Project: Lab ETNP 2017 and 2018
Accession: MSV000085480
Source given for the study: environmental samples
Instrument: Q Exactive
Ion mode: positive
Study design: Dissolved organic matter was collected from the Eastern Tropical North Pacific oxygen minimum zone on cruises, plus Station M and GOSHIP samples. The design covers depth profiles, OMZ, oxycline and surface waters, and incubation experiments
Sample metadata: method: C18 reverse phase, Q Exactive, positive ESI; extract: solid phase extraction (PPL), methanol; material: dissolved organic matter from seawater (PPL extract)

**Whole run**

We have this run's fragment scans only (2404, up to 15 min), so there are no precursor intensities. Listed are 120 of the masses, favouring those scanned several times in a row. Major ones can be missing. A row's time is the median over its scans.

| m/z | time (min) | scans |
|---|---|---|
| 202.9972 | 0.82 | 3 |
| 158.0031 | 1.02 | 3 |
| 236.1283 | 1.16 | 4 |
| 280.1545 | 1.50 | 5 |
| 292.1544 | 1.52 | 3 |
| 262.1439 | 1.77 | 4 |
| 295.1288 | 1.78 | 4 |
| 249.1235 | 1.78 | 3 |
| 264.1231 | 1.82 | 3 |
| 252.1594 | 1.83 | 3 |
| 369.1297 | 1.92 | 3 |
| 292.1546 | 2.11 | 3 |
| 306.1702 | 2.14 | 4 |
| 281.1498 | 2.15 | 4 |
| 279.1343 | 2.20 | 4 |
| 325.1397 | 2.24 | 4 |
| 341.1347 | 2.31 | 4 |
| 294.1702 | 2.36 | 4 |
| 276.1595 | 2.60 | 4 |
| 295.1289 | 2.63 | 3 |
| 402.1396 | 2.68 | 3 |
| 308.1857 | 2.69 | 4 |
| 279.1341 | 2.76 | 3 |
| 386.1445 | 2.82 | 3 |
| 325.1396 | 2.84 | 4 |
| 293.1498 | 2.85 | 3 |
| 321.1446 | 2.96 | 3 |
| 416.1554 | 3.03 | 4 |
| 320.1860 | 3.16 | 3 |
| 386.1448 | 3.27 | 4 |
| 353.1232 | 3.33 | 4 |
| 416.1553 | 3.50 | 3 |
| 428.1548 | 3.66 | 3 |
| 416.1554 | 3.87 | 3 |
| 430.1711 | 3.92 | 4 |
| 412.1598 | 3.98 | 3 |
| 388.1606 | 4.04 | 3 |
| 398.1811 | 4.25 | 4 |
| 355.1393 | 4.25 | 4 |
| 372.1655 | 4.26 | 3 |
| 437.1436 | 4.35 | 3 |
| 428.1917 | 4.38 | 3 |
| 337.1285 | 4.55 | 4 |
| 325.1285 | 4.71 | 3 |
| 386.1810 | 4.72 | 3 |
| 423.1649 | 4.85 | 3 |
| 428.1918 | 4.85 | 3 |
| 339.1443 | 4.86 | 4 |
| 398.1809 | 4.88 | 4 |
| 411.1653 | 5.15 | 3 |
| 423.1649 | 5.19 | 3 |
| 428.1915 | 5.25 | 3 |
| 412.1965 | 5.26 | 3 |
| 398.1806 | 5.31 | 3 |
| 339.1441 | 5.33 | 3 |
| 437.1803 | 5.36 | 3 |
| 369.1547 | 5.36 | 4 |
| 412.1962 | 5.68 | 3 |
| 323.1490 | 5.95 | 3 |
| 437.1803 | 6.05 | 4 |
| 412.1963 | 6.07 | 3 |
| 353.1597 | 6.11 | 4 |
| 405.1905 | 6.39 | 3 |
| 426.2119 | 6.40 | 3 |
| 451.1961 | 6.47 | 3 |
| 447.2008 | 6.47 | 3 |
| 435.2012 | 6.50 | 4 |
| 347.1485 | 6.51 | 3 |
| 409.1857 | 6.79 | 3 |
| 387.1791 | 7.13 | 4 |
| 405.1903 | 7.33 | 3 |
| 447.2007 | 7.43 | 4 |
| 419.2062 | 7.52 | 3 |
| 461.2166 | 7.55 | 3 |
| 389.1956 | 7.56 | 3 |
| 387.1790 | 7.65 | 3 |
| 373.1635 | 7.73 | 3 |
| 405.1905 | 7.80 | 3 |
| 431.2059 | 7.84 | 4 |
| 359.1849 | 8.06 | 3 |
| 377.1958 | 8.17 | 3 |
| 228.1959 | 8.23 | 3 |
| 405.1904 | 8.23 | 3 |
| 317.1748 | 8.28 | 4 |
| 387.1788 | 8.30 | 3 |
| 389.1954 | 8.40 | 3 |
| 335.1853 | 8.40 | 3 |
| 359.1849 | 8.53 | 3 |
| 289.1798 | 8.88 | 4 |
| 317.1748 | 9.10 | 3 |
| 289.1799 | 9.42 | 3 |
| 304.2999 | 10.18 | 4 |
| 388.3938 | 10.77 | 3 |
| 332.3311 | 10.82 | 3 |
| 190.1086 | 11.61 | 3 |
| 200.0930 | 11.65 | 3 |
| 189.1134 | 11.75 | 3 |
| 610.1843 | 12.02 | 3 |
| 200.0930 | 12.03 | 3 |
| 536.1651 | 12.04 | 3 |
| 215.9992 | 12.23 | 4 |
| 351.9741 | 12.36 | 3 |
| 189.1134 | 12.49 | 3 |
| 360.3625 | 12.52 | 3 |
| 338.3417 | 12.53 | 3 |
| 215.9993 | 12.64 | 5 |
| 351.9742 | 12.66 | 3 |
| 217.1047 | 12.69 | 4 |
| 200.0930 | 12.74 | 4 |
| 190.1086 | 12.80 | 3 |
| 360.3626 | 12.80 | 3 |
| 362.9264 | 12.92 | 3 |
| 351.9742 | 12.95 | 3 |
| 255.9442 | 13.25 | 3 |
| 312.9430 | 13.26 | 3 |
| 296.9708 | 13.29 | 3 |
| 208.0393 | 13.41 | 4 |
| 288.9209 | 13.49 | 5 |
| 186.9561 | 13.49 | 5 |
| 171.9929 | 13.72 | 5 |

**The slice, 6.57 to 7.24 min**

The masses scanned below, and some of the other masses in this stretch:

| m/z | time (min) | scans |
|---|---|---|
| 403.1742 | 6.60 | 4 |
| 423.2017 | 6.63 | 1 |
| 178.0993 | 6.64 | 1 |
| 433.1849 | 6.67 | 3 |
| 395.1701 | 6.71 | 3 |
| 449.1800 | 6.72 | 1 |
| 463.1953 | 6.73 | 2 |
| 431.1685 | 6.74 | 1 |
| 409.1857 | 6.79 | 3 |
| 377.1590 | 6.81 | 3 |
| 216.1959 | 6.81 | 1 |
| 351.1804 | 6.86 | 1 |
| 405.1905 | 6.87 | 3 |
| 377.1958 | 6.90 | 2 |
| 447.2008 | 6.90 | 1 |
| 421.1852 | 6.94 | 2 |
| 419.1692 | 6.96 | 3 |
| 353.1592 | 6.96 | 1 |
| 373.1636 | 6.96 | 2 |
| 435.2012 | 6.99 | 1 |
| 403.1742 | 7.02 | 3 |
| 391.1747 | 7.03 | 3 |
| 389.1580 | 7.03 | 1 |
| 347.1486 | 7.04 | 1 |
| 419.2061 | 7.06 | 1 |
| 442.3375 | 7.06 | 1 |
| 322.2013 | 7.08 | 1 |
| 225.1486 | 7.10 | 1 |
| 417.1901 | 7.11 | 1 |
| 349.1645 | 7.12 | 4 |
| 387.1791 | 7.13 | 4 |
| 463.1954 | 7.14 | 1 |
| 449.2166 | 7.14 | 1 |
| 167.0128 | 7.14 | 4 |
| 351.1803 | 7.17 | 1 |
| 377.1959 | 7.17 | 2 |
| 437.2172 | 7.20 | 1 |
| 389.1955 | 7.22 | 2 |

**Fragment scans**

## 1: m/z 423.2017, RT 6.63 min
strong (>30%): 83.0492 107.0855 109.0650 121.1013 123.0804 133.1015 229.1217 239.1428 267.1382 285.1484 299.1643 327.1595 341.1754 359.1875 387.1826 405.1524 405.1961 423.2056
Best ion formula, uncertain: C22H31O8+.
Peak assignments:
83.0492 C5H7O+
107.0855 C8H11+
109.0650 C7H9O+
121.1013 C9H13+
123.0804 C8H11O+
133.1015 C10H13+
229.1217 C15H17O2+
239.1428 C17H19O+
285.1484 C18H21O3+
299.1643 C19H23O3+
327.1595 C20H23O4+
341.1754 C21H25O4+
423.2056 C22H31O8+ precursor

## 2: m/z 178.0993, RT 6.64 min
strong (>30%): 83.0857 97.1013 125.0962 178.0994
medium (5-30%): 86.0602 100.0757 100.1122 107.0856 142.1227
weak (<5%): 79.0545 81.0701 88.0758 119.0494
Tentatively 8-chlorooctanamide, NC(=O)CCCCCCCCl (C8H16ClNO, [M+H]+). Likely class: Fatty Acyls.
Ranked candidates for C8H16ClNO [M+H]+:
8-chlorooctanamide, NC(=O)CCCCCCCCl (0.64)
other (0.36)
Peak assignments:
79.0545 C6H7+
81.0701 C6H9+
83.0857 C6H11+ (loss of C2H6ClNO)
86.0602 C4H8NO+ (loss of C4H9Cl)
97.1013 C7H13+ (loss of CH4ClNO)
100.0757 C5H10NO+ (loss of C3H7Cl)
100.1122 C6H14N+ (loss of C2H3ClO)
142.1227 C8H16NO+ (loss of HCl)
178.0994 C8H17ClNO+ precursor

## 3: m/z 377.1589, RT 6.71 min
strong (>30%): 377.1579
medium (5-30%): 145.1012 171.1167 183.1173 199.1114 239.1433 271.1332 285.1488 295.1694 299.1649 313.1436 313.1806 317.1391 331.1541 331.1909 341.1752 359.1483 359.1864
Ion formula C20H25O7+; adduct and structure open.
Peak assignments:
145.1012 C11H13+
171.1167 C13H15+
183.1173 C14H15+
199.1114 C14H15O+
239.1433 C17H19O+
271.1332 C17H19O3+
285.1488 C18H21O3+ (loss of C2H4O4)
299.1649 C19H23O3+ (loss of CH2O4)
313.1436 C19H21O4+ (loss of CH2O2 + H2O)
317.1391 C18H21O5+ (loss of C2H4O2)
331.1541 C19H23O5+ (loss of CH2O2)
359.1483 C20H23O6+ (loss of H2O)
377.1579 C20H25O7+ precursor

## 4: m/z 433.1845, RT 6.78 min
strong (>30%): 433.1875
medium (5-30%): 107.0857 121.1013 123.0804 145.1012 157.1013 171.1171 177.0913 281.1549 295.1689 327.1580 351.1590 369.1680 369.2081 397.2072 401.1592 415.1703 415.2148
Best ion formula, uncertain: C23H29O8+. This scan alone may not settle the call.
Peak assignments:
107.0857 C8H11+
121.1013 C9H13+
123.0804 C8H11O+
145.1012 C11H13+
157.1013 C12H13+
171.1171 C13H15+
177.0913 C11H13O2+
295.1689 C20H23O2+
351.1590 C22H23O4+
401.1592 C22H25O7+ (loss of CH4O)
433.1875 C23H29O8+ precursor

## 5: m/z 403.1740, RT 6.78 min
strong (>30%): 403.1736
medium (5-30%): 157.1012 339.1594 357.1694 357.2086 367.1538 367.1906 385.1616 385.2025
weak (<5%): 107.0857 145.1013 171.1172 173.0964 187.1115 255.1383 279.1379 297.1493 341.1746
Best ion formula, uncertain: C22H27O7+. This scan alone may not settle the call.
Peak assignments:
107.0857 C8H11+
145.1013 C11H13+
157.1012 C12H13+
171.1172 C13H15+
173.0964 C12H13O+
187.1115 C13H15O+
255.1383 C17H19O2+
279.1379 C19H19O2+
297.1493 C19H21O3+
339.1594 C21H23O4+ (loss of CH2O2 + H2O)
341.1746 C21H25O4+ (loss of CH2O3)
357.1694 C21H25O5+ (loss of CH2O2)
367.1538 C22H23O5+ (loss of 2 H2O)
403.1736 C22H27O7+ precursor

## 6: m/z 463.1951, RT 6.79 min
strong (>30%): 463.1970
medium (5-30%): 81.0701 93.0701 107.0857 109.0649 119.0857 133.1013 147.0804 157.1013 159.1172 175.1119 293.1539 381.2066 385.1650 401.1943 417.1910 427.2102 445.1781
Ion formula C24H31O9+; adduct and structure open. This scan alone may not settle the call.
Ranked candidates for C24H30O9 [M+H]+:
COC(=O)C1CC(OC(C)=O)C(=O)C2C1(C)CCC1C(=O)OC(C(O)c3ccco3)CC12C (0.13)
Retrocalamin, COC(=O)CC(O)C1(C)CC(=O)C(O)C2(C)C1CCC1(C)C(c3ccoc3)OC(=O)C3OC312 (0.08)
COC(=O)C1CC(OC(C)=O)C(=O)C2C1(C)CCC1C(=O)OC(c3ccoc3CO)CC12C (0.05)
other (0.74)
Peak assignments:
81.0701 C6H9+
93.0701 C7H9+
107.0857 C8H11+
109.0649 C7H9O+
119.0857 C9H11+
133.1013 C10H13+
147.0804 C10H11O+
157.1013 C12H13+
159.1172 C12H15+
175.1119 C12H15O+
293.1539 C20H21O2+
385.1650 C22H25O6+ (loss of C2H6O3)
417.1910 C23H29O7+ (loss of CH2O2)
463.1970 C24H31O9+ precursor

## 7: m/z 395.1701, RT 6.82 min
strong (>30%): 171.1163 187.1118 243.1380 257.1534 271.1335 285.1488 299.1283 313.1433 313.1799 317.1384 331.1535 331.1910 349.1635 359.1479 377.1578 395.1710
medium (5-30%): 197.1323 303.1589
Likely formula C20H26O8 ([M+H]+, ion C20H27O8+).
Peak assignments:
171.1163 C13H15+
187.1118 C13H15O+
197.1323 C15H17+
243.1380 C16H19O2+
257.1534 C17H21O2+
271.1335 C17H19O3+
285.1488 C18H21O3+
299.1283 C18H19O4+
303.1589 C18H23O4+ (loss of C2H4O4)
313.1433 C19H21O4+
317.1384 C18H21O5+ (loss of C2H6O3)
331.1535 C19H23O5+ (loss of CH2O2 + H2O)
395.1710 C20H27O8+ precursor

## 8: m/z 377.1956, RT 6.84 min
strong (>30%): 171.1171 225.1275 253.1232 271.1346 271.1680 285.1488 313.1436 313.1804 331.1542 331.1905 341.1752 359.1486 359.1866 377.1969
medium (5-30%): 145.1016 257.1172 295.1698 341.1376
Likely formula C21H28O6 ([M+H]+, ion C21H29O6+).
Peak assignments:
145.1016 C11H13+
171.1171 C13H15+
225.1275 C16H17O+
257.1172 C16H17O3+
285.1488 C18H21O3+ (loss of C3H8O3)
295.1698 C20H23O2+
313.1436 C19H21O4+
313.1804 C20H25O3+ (loss of CH2O2 + H2O)
331.1542 C19H23O5+ (loss of C2H6O)
331.1905 C20H27O4+ (loss of CH2O2)
341.1752 C21H25O4+ (loss of 2 H2O)
359.1866 C21H27O5+ (loss of H2O)
377.1969 C21H29O6+ precursor

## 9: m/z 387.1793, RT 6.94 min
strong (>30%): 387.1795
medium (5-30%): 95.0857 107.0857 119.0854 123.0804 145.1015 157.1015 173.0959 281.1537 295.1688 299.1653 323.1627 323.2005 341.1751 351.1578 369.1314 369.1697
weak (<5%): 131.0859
Best ion formula, uncertain: C22H27O6+. This scan alone may not settle the call.
Peak assignments:
95.0857 C7H11+
107.0857 C8H11+
119.0854 C9H11+
123.0804 C8H11O+
131.0859 C10H11+
145.1015 C11H13+
157.1015 C12H13+
173.0959 C12H13O+
281.1537 C19H21O2+
295.1688 C20H23O2+ (loss of C2H4O4)
299.1653 C19H23O3+ (loss of C3H4O3)
341.1751 C21H25O4+ (loss of CH2O2)
369.1697 C22H25O5+ (loss of H2O)
387.1795 C22H27O6+ precursor

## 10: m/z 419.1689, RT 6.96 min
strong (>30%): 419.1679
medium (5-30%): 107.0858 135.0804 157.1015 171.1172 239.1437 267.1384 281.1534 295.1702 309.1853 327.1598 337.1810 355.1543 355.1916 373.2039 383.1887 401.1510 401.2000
Best ion formula, uncertain: C22H27O8+. This scan alone may not settle the call.
Peak assignments:
107.0858 C8H11+
135.0804 C9H11O+
157.1015 C12H13+
171.1172 C13H15+
239.1437 C17H19O+
267.1384 C18H19O2+
281.1534 C19H21O2+
295.1702 C20H23O2+
327.1598 C20H23O4+ (loss of C2H4O4)
355.1543 C21H23O5+ (loss of CH2O2 + H2O)
419.1679 C22H27O8+ precursor

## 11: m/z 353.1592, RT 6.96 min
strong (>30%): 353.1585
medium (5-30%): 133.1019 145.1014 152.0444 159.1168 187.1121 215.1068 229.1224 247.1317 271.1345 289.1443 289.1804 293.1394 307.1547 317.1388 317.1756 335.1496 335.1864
Likely formula C18H24O7 ([M+H]+, ion C18H25O7+).
Peak assignments:
133.1019 C10H13+
145.1014 C11H13+
159.1168 C12H15+
187.1121 C13H15O+
215.1068 C14H15O2+
229.1224 C15H17O2+
289.1443 C17H21O4+ (loss of CH2O2 + H2O)
293.1394 C16H21O5+ (loss of C2H4O2)
307.1547 C17H23O5+ (loss of CH2O2)
317.1388 C18H21O5+ (loss of 2 H2O)
335.1496 C18H23O6+ (loss of H2O)
353.1585 C18H25O7+ precursor

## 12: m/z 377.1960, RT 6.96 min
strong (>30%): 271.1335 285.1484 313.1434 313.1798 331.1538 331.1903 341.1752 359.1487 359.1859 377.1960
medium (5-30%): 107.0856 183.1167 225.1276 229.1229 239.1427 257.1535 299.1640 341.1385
Likely formula C21H28O6 ([M+H]+, ion C21H29O6+).
Peak assignments:
107.0856 C8H11+
183.1167 C14H15+
225.1276 C16H17O+
229.1229 C15H17O2+
239.1427 C17H19O+
257.1535 C17H21O2+
271.1335 C17H19O3+
285.1484 C18H21O3+ (loss of C3H8O3)
299.1640 C19H23O3+ (loss of C2H6O3)
313.1434 C19H21O4+
313.1798 C20H25O3+ (loss of CH2O2 + H2O)
331.1538 C19H23O5+ (loss of C2H6O)
331.1903 C20H27O4+ (loss of CH2O2)
341.1752 C21H25O4+ (loss of 2 H2O)
359.1859 C21H27O5+ (loss of H2O)
377.1960 C21H29O6+ precursor

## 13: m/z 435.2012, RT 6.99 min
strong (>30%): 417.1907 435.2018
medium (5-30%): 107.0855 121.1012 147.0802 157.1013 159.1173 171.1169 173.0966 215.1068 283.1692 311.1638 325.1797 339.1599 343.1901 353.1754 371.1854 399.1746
Likely formula C23H30O8 ([M+H]+, ion C23H31O8+).
Peak assignments:
107.0855 C8H11+
121.1012 C9H13+
147.0802 C10H11O+
157.1013 C12H13+
159.1173 C12H15+
171.1169 C13H15+
173.0966 C12H13O+
215.1068 C14H15O2+
283.1692 C19H23O2+
311.1638 C20H23O3+
325.1797 C21H25O3+
339.1599 C21H23O4+
343.1901 C21H27O4+ (loss of C2H4O4)
353.1754 C22H25O4+
371.1854 C22H27O5+ (loss of CH2O2 + H2O)
417.1907 C23H29O7+ (loss of H2O)
435.2018 C23H31O8+ precursor

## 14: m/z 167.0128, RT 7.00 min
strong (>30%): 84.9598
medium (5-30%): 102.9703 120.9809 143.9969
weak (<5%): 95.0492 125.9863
Reads as inorganic or metal-containing ion.

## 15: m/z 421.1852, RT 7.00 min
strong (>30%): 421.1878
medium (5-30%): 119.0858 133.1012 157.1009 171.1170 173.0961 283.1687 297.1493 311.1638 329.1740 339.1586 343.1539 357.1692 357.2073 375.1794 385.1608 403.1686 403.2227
Likely formula C22H28O8 ([M+H]+, ion C22H29O8+). This scan alone may not settle the call.
Peak assignments:
119.0858 C9H11+
133.1012 C10H13+
157.1009 C12H13+
171.1170 C13H15+
173.0961 C12H13O+
283.1687 C19H23O2+
297.1493 C19H21O3+
311.1638 C20H23O3+
329.1740 C20H25O4+ (loss of C2H4O4)
339.1586 C21H23O4+
343.1539 C20H23O5+ (loss of C2H6O3)
357.1692 C21H25O5+ (loss of CH2O2 + H2O)
375.1794 C21H27O6+ (loss of CH2O2)
421.1878 C22H29O8+ precursor

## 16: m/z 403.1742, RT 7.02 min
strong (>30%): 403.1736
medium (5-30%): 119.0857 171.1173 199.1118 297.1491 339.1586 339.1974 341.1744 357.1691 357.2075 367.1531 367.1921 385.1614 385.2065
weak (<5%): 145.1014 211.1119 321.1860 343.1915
Best ion formula, uncertain: C22H27O7+. This scan alone may not settle the call.
Peak assignments:
119.0857 C9H11+
145.1014 C11H13+
171.1173 C13H15+
199.1118 C14H15O+
211.1119 C15H15O+
297.1491 C19H21O3+
339.1586 C21H23O4+ (loss of CH2O2 + H2O)
341.1744 C21H25O4+ (loss of CH2O3)
357.1691 C21H25O5+ (loss of CH2O2)
403.1736 C22H27O7+ precursor

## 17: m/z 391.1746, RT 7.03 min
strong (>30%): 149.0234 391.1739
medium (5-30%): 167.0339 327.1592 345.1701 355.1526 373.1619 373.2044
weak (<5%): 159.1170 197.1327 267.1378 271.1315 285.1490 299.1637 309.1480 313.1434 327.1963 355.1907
Likely formula C21H26O7 ([M+H]+, ion C21H27O7+).
Ranked candidates for C21H26O7 [M+H]+:
Salvinorin B, COC(=O)C1CC(O)C(=O)C2C1(C)CCC1C(=O)OC(c3ccoc3)CC12C (0.24)
C=C1CC23CC1(O)CCC2C12C=COC(O1)C(C)(C(=O)OC)C2C3C(=O)OC (0.10)
CCOC(=O)C1CC(O)CC2C1C1CC3(OC(c4ccoc4)CC23C)C(=O)O1 (0.06)
other (0.60)
Peak assignments:
149.0234 C8H5O3+
167.0339 C8H7O4+
285.1490 C18H21O3+
299.1637 C19H23O3+ (loss of C2H4O4)
309.1480 C20H21O3+
313.1434 C19H21O4+ (loss of C2H6O3)
327.1592 C20H23O4+ (loss of CH2O2 + H2O)
345.1701 C20H25O5+ (loss of CH2O2)
391.1739 C21H27O7+ precursor

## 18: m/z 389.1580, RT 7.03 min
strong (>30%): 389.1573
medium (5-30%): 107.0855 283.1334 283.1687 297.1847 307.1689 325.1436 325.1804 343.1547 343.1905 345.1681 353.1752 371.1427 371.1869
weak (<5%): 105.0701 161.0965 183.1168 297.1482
Best ion formula, uncertain: C19H26NaO7+.
Peak assignments:
105.0701 C8H9+
107.0855 C8H11+
161.0965 C11H13O+
183.1168 C14H15+
283.1334 C18H19O3+
297.1482 C19H21O3+
345.1681 C18H26NaO5+ (loss of CO2)
389.1573 C19H26NaO7+ precursor

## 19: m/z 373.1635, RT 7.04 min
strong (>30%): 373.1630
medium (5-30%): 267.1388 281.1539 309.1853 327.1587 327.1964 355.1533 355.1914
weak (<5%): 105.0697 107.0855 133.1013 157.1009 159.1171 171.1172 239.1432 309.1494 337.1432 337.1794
Best ion formula, uncertain: C19H26NaO6+. This ion alone may not settle the call.
Peak assignments:
105.0697 C8H9+
107.0855 C8H11+
133.1013 C10H13+
157.1009 C12H13+
159.1171 C12H15+
171.1172 C13H15+
239.1432 C17H19O+
267.1388 C18H19O2+
281.1539 C19H21O2+
373.1630 C19H26NaO6+ precursor

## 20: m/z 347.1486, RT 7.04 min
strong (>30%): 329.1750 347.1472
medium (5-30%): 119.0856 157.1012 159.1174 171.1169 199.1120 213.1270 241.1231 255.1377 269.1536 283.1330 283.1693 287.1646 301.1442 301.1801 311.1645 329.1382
Likely formula C19H22O6 ([M+H]+, ion C19H23O6+).
Peak assignments:
119.0856 C9H11+
157.1012 C12H13+
159.1174 C12H15+
171.1169 C13H15+
199.1120 C14H15O+
213.1270 C15H17O+
241.1231 C16H17O2+
255.1377 C17H19O2+ (loss of C2H4O4)
269.1536 C18H21O2+ (loss of CH2O4)
283.1330 C18H19O3+ (loss of CH2O2 + H2O)
301.1442 C18H21O4+ (loss of CH2O2)
329.1382 C19H21O5+ (loss of H2O)
347.1472 C19H23O6+ precursor

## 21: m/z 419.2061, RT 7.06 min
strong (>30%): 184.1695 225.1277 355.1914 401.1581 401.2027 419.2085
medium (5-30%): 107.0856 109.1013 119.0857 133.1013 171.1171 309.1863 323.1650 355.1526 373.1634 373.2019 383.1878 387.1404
Best ion formula, uncertain: C23H31O7+.
Peak assignments:
107.0856 C8H11+
109.1013 C8H13+
119.0857 C9H11+
133.1013 C10H13+
171.1171 C13H15+
225.1277 C16H17O+
323.1650 C21H23O3+
355.1914 C22H27O4+ (loss of CH2O2 + H2O)
373.2019 C22H29O5+ (loss of CH2O2)
419.2085 C23H31O7+ precursor

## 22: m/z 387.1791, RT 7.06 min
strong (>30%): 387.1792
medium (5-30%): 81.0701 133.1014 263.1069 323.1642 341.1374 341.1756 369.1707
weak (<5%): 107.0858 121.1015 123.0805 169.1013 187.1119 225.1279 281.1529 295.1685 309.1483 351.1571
Best ion formula, uncertain: C22H27O6+. This scan alone may not settle the call.
Peak assignments:
81.0701 C6H9+
107.0858 C8H11+
121.1015 C9H13+
123.0805 C8H11O+
133.1014 C10H13+
169.1013 C13H13+
187.1119 C13H15O+
225.1279 C16H17O+
281.1529 C19H21O2+
309.1483 C20H21O3+ (loss of C2H6O3)
323.1642 C21H23O3+ (loss of CH2O2 + H2O)
341.1756 C21H25O4+ (loss of CH2O2)
369.1707 C22H25O5+ (loss of H2O)
387.1792 C22H27O6+ precursor

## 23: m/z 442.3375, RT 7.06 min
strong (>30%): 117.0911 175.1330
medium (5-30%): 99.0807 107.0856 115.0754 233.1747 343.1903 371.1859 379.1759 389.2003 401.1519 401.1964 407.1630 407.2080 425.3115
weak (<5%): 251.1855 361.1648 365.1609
Tentatively PPG (7), CC(O)COC(C)COC(C)COC(C)COC(C)COC(C)COC(C)CO (C21H44O8, [M+NH4]+). Likely class: Organooxygen compounds.
Ranked candidates for C21H44O8 [M+NH4]+:
PPG (7), CC(O)COC(C)COC(C)COC(C)COC(C)COC(C)COC(C)CO (0.69)
CC(O)COCC(C)OCC(C)OCC(C)OCC(C)OCC(C)OCC(C)O (0.04)
other (0.27)
Peak assignments:
99.0807 C6H11O+
107.0856 C8H11+
115.0754 C6H11O2+
117.0911 C6H13O2+
175.1330 C9H19O3+
233.1747 C12H25O4+
251.1855 C12H27O5+
425.3115 C21H45O8+ (loss of NH3)

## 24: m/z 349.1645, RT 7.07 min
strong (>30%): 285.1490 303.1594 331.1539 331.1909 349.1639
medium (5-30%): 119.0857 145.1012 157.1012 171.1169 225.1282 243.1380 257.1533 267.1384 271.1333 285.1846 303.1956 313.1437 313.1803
Likely formula C19H24O6 ([M+H]+, ion C19H25O6+).
Peak assignments:
119.0857 C9H11+
145.1012 C11H13+
157.1012 C12H13+
171.1169 C13H15+
225.1282 C16H17O+
243.1380 C16H19O2+
257.1533 C17H21O2+ (loss of C2H4O4)
267.1384 C18H19O2+
271.1333 C17H19O3+ (loss of C2H6O3)
285.1490 C18H21O3+ (loss of CH2O2 + H2O)
303.1594 C18H23O4+ (loss of CH2O2)
313.1437 C19H21O4+ (loss of 2 H2O)
331.1539 C19H23O5+ (loss of H2O)
349.1639 C19H25O6+ precursor

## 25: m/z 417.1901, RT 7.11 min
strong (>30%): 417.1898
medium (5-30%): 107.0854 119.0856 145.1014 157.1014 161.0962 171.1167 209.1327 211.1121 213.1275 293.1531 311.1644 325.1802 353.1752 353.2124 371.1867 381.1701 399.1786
Best ion formula, uncertain: C23H29O7+.
Peak assignments:
107.0854 C8H11+
119.0856 C9H11+
145.1014 C11H13+
157.1014 C12H13+
161.0962 C11H13O+
171.1167 C13H15+
209.1327 C16H17+
211.1121 C15H15O+
213.1275 C15H17O+
293.1531 C20H21O2+
311.1644 C20H23O3+
325.1802 C21H25O3+ (loss of C2H4O4)
353.1752 C22H25O4+ (loss of CH2O2 + H2O)
371.1867 C22H27O5+ (loss of CH2O2)
381.1701 C23H25O5+ (loss of 2 H2O)
417.1898 C23H29O7+ precursor

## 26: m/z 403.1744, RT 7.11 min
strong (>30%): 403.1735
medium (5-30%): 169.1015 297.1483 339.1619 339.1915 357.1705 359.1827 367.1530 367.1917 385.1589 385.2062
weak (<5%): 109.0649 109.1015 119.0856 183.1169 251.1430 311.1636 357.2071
Best ion formula, uncertain: C22H27O7+. This scan alone may not settle the call.
Peak assignments:
109.0649 C7H9O+
109.1015 C8H13+
119.0856 C9H11+
169.1015 C13H13+
183.1169 C14H15+
251.1430 C18H19O+
297.1483 C19H21O3+
311.1636 C20H23O3+ (loss of C2H4O4)
357.1705 C21H25O5+ (loss of CH2O2)
403.1735 C22H27O7+ precursor

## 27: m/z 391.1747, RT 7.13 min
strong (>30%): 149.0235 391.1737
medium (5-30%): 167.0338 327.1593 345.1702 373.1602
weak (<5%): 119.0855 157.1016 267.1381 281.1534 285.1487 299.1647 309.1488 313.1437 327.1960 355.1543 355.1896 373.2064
Likely formula C21H26O7 ([M+H]+, ion C21H27O7+).
Peak assignments:
149.0235 C8H5O3+
157.1016 C12H13+
167.0338 C8H7O4+
285.1487 C18H21O3+
327.1593 C20H23O4+ (loss of CH2O2 + H2O)
345.1702 C20H25O5+ (loss of CH2O2)
355.1543 C21H23O5+ (loss of 2 H2O)
391.1737 C21H27O7+ precursor

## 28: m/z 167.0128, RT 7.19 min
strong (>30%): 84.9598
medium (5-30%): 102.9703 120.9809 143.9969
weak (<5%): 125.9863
Reads as inorganic or metal-containing ion.

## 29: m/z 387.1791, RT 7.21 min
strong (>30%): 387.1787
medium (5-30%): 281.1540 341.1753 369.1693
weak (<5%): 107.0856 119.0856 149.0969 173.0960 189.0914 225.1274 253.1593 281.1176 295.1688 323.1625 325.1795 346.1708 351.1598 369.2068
Ion formula C22H27O6+; adduct and structure open. This scan alone may not settle the call.
Peak assignments:
107.0856 C8H11+
119.0856 C9H11+
149.0969 C10H13O+
173.0960 C12H13O+
189.0914 C12H13O2+
225.1274 C16H17O+
253.1593 C18H21O+
281.1176 C18H17O3+
281.1540 C19H21O2+
295.1688 C20H23O2+ (loss of C2H4O4)
325.1795 C21H25O3+ (loss of CH2O3)
341.1753 C21H25O4+ (loss of CH2O2)
351.1598 C22H23O4+ (loss of 2 H2O)
369.1693 C22H25O5+ (loss of H2O)
387.1787 C22H27O6+ precursor

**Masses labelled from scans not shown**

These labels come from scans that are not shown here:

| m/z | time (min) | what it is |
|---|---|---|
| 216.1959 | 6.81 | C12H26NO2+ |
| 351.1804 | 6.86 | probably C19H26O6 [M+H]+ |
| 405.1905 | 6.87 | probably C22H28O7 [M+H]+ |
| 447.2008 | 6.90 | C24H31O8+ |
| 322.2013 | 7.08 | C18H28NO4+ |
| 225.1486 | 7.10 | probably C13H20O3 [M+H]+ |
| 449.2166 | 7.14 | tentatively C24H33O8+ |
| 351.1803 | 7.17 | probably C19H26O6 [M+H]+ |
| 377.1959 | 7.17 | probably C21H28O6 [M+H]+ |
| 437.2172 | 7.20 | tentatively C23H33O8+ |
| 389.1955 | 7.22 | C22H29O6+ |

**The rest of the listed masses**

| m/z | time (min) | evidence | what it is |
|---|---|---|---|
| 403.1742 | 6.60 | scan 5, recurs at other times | tentatively C22H27O7+ (perhaps background, or a peak's tail) |
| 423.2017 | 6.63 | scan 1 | tentatively C22H31O8+ |
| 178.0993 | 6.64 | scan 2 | tentatively 8-chlorooctanamide, C8H16ClNO [M+H]+ |
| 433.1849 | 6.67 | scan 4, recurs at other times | tentatively C23H29O8+ (perhaps background, or a peak's tail) |
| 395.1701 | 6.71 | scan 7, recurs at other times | probably C20H26O8 [M+H]+ (perhaps background, or a peak's tail) |
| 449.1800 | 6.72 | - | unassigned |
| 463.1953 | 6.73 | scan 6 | probably C24H31O9+ |
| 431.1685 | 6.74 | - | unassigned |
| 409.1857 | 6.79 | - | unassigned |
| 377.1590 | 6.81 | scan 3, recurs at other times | C20H25O7+ (perhaps background, or a peak's tail) |
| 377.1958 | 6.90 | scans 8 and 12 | probably C21H28O6 [M+H]+ |
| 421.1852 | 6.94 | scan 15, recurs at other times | probably C22H28O8 [M+H]+ (perhaps background, or a peak's tail) |
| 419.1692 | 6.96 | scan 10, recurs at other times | tentatively C22H27O8+ (perhaps background, or a peak's tail) |
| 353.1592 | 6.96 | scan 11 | probably C18H24O7 [M+H]+ |
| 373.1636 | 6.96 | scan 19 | tentatively C19H26NaO6+ |
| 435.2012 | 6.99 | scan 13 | probably C23H30O8 [M+H]+ |
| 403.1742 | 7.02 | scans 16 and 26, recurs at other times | tentatively C22H27O7+ (perhaps background, or a peak's tail) |
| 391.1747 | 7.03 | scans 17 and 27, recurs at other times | probably C21H26O7 [M+H]+ (perhaps background, or a peak's tail) |
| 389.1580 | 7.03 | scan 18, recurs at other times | tentatively C19H26NaO7+ (perhaps background, or a peak's tail) |
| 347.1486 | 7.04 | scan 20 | probably C19H22O6 [M+H]+ |
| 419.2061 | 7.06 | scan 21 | tentatively C23H31O7+ |
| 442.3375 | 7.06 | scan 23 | tentatively PPG (7), C21H44O8 [M+NH4]+, usually a lab contaminant |
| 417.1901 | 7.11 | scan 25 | tentatively C23H29O7+ |
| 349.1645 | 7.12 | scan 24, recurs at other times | probably C19H24O6 [M+H]+ (perhaps background, or a peak's tail) |
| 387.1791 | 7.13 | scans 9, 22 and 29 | tentatively C22H27O6+ |
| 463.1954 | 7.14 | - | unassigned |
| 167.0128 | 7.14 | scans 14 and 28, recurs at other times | probably an inorganic or metal-containing ion (perhaps background, or a peak's tail) |